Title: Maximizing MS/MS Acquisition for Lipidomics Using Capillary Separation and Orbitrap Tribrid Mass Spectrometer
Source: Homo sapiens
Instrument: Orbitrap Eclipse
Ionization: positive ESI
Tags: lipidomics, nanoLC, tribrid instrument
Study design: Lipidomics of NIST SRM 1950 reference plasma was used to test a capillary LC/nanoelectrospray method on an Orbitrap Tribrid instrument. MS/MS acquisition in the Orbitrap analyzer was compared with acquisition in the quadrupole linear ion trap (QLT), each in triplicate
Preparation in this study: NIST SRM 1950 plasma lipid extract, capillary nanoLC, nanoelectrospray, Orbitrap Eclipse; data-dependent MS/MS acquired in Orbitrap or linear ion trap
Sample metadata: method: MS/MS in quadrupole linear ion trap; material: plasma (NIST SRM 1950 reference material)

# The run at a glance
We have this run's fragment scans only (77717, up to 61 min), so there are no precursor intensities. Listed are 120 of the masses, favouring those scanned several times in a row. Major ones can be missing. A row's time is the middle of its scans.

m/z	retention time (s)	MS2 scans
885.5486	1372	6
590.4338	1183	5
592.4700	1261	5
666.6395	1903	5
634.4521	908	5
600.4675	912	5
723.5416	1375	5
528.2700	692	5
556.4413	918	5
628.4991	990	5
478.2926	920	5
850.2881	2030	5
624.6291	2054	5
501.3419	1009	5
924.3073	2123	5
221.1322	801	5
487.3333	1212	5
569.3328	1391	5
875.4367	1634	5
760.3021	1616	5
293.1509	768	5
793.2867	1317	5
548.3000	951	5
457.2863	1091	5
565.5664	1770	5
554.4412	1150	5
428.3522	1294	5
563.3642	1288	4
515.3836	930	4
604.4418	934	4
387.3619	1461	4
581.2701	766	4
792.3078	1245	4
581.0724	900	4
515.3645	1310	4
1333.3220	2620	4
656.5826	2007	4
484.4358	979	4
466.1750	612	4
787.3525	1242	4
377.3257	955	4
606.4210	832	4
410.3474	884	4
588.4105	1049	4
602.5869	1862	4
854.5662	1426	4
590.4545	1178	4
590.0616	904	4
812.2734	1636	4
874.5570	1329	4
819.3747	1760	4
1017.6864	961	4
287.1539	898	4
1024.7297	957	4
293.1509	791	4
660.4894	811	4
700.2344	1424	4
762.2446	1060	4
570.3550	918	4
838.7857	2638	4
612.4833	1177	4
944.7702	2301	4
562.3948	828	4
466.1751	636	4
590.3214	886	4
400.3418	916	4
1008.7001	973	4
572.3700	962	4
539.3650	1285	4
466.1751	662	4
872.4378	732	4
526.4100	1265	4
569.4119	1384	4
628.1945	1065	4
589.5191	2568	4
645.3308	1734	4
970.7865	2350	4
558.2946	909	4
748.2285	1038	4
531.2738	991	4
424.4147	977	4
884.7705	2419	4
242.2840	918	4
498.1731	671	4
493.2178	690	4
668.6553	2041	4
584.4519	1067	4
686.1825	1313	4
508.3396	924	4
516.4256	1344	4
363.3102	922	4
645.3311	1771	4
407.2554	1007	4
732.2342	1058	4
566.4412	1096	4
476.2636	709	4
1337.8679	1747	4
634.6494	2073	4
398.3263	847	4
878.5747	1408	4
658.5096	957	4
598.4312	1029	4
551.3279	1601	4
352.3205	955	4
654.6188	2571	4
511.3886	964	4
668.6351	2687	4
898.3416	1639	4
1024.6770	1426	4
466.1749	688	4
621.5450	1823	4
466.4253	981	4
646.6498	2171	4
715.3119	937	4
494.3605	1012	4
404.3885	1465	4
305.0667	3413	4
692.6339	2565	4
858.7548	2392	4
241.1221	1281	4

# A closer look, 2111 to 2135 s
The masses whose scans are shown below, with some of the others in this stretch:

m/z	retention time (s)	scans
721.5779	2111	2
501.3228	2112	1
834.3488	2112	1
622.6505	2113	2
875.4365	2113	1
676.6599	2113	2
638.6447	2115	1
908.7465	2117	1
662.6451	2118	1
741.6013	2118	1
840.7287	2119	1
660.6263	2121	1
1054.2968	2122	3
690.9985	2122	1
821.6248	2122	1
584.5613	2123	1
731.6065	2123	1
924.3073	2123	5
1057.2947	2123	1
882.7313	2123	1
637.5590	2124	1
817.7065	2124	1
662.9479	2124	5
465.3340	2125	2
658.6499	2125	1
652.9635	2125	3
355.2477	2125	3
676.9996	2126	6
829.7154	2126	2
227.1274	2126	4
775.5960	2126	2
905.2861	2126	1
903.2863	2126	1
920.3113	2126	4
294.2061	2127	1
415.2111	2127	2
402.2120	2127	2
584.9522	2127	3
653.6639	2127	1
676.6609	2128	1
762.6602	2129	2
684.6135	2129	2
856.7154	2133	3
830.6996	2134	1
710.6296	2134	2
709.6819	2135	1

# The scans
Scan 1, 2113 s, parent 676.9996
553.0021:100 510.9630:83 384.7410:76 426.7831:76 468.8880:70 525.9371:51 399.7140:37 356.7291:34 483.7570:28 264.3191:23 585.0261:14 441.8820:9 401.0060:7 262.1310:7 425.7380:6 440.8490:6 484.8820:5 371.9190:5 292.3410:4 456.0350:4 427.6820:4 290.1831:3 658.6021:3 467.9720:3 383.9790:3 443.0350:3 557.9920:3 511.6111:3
Likely inorganic or metal-containing ion.

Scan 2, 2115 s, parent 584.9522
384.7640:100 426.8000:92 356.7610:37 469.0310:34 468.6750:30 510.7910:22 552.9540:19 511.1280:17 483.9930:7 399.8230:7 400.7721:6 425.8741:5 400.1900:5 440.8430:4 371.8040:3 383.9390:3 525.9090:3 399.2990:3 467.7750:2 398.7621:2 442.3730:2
Likely inorganic or metal-containing ion.

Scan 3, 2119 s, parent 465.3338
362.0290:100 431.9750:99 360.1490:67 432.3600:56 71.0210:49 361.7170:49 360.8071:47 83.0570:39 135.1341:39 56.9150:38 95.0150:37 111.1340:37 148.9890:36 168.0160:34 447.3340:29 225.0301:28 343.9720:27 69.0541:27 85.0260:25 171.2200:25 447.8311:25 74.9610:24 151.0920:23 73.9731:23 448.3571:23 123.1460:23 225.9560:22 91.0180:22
Tentative composition C26H50KO4+. This ion alone may not settle the call. Some main peaks are unassigned, so the spectrum may be mixed.

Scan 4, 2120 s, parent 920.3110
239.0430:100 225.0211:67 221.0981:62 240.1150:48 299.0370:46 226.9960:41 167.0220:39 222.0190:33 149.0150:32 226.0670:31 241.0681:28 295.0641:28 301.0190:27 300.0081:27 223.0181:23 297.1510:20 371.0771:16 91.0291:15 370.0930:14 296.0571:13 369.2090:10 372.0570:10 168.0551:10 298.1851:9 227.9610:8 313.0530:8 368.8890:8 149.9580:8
Likely siloxane background ion. A better scan would help confirm this.

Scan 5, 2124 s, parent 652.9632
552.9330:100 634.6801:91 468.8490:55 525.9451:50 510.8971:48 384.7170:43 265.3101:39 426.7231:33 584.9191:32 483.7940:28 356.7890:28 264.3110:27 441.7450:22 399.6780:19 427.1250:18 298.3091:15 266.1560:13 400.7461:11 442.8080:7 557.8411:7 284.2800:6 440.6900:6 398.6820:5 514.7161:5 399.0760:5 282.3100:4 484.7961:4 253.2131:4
Likely inorganic or metal-containing ion.

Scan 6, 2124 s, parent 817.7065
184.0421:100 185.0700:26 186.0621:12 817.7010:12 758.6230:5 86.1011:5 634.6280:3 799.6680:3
Tentative composition C47H96N2O6P+. The selected precursor is its M+2 isotope peak.

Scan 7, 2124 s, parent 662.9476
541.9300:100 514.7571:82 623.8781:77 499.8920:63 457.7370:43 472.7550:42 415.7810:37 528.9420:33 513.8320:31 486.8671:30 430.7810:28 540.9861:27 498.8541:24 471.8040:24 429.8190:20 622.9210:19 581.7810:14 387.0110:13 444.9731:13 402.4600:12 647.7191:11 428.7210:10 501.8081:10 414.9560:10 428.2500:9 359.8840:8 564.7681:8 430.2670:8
Likely inorganic or metal-containing ion.

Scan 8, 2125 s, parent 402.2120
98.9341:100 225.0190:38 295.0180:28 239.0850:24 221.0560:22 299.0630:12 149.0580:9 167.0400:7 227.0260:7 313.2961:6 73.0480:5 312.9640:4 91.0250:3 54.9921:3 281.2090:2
Likely siloxane background ion. A better scan would help confirm this.

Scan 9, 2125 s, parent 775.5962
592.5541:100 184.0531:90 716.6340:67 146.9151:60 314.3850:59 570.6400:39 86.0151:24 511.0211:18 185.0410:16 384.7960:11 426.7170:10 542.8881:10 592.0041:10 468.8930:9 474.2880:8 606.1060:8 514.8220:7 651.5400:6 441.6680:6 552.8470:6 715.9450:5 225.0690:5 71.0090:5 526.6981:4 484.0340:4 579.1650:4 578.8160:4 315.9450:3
Tentative composition C42H84N2O8P+.

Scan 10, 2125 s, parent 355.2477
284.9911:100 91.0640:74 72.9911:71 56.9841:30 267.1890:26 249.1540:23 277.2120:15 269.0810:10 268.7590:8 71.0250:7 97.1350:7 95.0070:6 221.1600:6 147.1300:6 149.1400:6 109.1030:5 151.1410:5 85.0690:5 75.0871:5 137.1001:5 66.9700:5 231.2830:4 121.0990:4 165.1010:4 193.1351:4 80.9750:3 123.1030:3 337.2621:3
Likely siloxane background ion. A better scan would help confirm this.

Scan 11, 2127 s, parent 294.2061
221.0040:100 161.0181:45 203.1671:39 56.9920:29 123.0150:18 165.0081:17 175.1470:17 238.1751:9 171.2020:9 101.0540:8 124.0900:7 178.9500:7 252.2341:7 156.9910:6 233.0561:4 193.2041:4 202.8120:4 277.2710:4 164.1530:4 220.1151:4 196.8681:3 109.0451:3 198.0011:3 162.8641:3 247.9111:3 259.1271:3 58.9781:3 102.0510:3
Tentative composition C17H28NO3+. Some main peaks are unassigned, so the spectrum may be mixed.

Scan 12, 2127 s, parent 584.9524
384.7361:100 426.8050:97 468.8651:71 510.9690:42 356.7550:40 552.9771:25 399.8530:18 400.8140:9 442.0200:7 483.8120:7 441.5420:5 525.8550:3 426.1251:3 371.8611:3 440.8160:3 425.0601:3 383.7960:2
Likely inorganic or metal-containing ion.

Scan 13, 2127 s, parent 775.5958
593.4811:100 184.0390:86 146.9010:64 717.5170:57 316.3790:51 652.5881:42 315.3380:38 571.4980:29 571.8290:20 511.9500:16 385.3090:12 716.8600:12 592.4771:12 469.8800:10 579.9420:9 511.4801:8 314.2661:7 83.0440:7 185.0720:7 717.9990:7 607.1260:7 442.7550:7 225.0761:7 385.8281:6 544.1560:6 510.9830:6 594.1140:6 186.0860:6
Fragment formulas: 717.5170 C38H74N2O8P+, 652.5881 C40H78NO5+, 184.0390 C11H6NO2+. Tentative composition C42H84N2O8P+.

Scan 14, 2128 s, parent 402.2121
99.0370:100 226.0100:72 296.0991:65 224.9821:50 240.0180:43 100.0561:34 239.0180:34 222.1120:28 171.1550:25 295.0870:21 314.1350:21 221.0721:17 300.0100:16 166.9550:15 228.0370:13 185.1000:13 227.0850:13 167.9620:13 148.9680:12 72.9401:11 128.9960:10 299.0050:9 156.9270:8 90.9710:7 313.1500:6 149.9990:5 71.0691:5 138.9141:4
Likely siloxane background ion. A better scan would help confirm this.

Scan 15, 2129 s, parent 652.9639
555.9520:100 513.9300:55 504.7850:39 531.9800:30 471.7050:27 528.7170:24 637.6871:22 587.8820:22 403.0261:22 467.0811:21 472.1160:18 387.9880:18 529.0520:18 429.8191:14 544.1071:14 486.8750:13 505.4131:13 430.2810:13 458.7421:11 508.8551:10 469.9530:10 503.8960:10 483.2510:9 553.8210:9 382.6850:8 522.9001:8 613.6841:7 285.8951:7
Likely inorganic or metal-containing ion.

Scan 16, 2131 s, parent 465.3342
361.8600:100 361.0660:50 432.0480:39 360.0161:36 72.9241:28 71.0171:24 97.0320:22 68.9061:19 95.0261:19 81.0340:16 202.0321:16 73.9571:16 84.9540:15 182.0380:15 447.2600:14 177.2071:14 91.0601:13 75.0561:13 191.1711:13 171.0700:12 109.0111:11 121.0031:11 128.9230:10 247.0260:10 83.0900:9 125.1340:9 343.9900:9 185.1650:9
Tentative composition C26H50KO4+. This ion alone may not settle the call. Some main peaks are unassigned, so the spectrum may be mixed.

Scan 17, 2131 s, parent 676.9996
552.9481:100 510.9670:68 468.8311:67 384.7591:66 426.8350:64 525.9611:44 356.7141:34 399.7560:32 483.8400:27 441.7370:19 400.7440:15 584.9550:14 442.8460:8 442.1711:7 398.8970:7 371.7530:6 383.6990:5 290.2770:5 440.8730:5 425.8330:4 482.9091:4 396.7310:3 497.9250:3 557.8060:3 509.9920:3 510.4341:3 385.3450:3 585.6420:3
Likely inorganic or metal-containing ion.

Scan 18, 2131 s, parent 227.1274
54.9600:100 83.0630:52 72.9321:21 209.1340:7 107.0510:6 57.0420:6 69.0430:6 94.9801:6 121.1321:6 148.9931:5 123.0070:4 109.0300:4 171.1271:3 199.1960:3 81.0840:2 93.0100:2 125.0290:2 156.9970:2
Tentative composition C12H19O4+. A better scan would help confirm this. Some main peaks are unassigned, so the spectrum may be mixed.

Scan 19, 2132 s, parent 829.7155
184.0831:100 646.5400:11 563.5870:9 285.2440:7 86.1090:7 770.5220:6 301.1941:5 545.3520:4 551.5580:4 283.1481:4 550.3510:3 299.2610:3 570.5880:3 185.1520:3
A weak lead: SM 43:1;O2, C48H97N2O6P, [M+H]+.

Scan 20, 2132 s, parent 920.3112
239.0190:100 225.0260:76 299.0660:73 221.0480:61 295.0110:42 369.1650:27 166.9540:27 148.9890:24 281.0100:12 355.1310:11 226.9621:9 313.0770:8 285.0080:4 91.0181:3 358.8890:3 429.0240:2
Likely siloxane background ion. A better scan would help confirm this.

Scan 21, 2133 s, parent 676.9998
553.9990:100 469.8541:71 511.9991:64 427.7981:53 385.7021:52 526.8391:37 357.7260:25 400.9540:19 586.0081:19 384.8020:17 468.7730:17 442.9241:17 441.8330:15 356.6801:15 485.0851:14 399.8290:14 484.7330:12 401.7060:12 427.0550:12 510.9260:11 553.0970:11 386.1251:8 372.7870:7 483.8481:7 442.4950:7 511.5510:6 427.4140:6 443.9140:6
Likely inorganic or metal-containing ion.

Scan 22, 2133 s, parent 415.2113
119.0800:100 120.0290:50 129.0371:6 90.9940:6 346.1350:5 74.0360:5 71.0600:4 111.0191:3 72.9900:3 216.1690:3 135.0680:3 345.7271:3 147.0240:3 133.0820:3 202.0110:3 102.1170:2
Tentative composition C24H31O6+. This ion alone may not settle the call. Some main peaks are unassigned, so the spectrum may be mixed.

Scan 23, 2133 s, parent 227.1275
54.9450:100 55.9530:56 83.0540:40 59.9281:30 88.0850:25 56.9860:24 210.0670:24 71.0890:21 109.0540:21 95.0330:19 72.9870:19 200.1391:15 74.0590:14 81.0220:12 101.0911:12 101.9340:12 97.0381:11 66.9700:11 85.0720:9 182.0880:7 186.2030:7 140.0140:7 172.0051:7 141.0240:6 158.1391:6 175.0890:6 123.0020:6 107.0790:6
Tentative composition C12H19O4+. A better scan would help confirm this. Some main peaks are unassigned, so the spectrum may be mixed.

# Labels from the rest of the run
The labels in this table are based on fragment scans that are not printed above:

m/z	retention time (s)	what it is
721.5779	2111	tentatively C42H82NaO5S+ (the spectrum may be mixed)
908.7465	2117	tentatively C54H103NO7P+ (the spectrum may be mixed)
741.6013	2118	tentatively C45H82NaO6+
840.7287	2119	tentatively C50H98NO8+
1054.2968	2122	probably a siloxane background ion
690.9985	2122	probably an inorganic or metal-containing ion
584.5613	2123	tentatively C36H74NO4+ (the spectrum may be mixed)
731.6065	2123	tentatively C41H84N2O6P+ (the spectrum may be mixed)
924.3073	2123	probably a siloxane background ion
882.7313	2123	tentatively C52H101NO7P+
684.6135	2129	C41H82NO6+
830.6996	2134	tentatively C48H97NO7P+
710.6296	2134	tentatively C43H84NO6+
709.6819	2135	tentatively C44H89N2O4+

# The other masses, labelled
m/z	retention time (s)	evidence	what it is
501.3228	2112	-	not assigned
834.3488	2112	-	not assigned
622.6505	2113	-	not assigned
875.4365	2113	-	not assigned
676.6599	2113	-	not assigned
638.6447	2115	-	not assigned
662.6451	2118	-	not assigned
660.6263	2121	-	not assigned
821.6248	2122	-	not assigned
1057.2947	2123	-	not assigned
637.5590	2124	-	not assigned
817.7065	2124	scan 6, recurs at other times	perhaps an isotope peak of C47H96N2O6P+ (perhaps background, or a peak's tail)
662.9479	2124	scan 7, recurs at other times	probably an inorganic or metal-containing ion (perhaps background, or a peak's tail)
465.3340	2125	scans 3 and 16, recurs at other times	tentatively C26H50KO4+ (the spectrum may be mixed) (perhaps background, or a peak's tail)
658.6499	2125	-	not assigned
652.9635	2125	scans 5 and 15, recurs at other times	probably an inorganic or metal-containing ion (perhaps background, or a peak's tail)
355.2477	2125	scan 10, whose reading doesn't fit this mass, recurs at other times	not assigned (perhaps background, or a peak's tail)
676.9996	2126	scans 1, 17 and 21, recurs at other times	probably an inorganic or metal-containing ion (perhaps background, or a peak's tail)
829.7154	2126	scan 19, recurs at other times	tentatively SM 43:1;O2, C48H97N2O6P [M+H]+ (perhaps background, or a peak's tail)
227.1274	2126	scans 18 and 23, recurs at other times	tentatively C12H19O4+ (the spectrum may be mixed) (perhaps background, or a peak's tail)
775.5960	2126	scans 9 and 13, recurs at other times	tentatively C42H84N2O8P+ (perhaps background, or a peak's tail)
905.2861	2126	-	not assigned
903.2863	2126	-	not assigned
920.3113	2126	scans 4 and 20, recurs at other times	probably a siloxane background ion (perhaps background, or a peak's tail)
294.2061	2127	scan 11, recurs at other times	tentatively C17H28NO3+ (the spectrum may be mixed) (perhaps background, or a peak's tail)
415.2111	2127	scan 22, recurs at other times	tentatively C24H31O6+ (the spectrum may be mixed) (perhaps background, or a peak's tail)
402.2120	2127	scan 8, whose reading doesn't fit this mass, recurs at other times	not assigned (perhaps background, or a peak's tail)
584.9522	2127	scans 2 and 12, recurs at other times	probably an inorganic or metal-containing ion (perhaps background, or a peak's tail)
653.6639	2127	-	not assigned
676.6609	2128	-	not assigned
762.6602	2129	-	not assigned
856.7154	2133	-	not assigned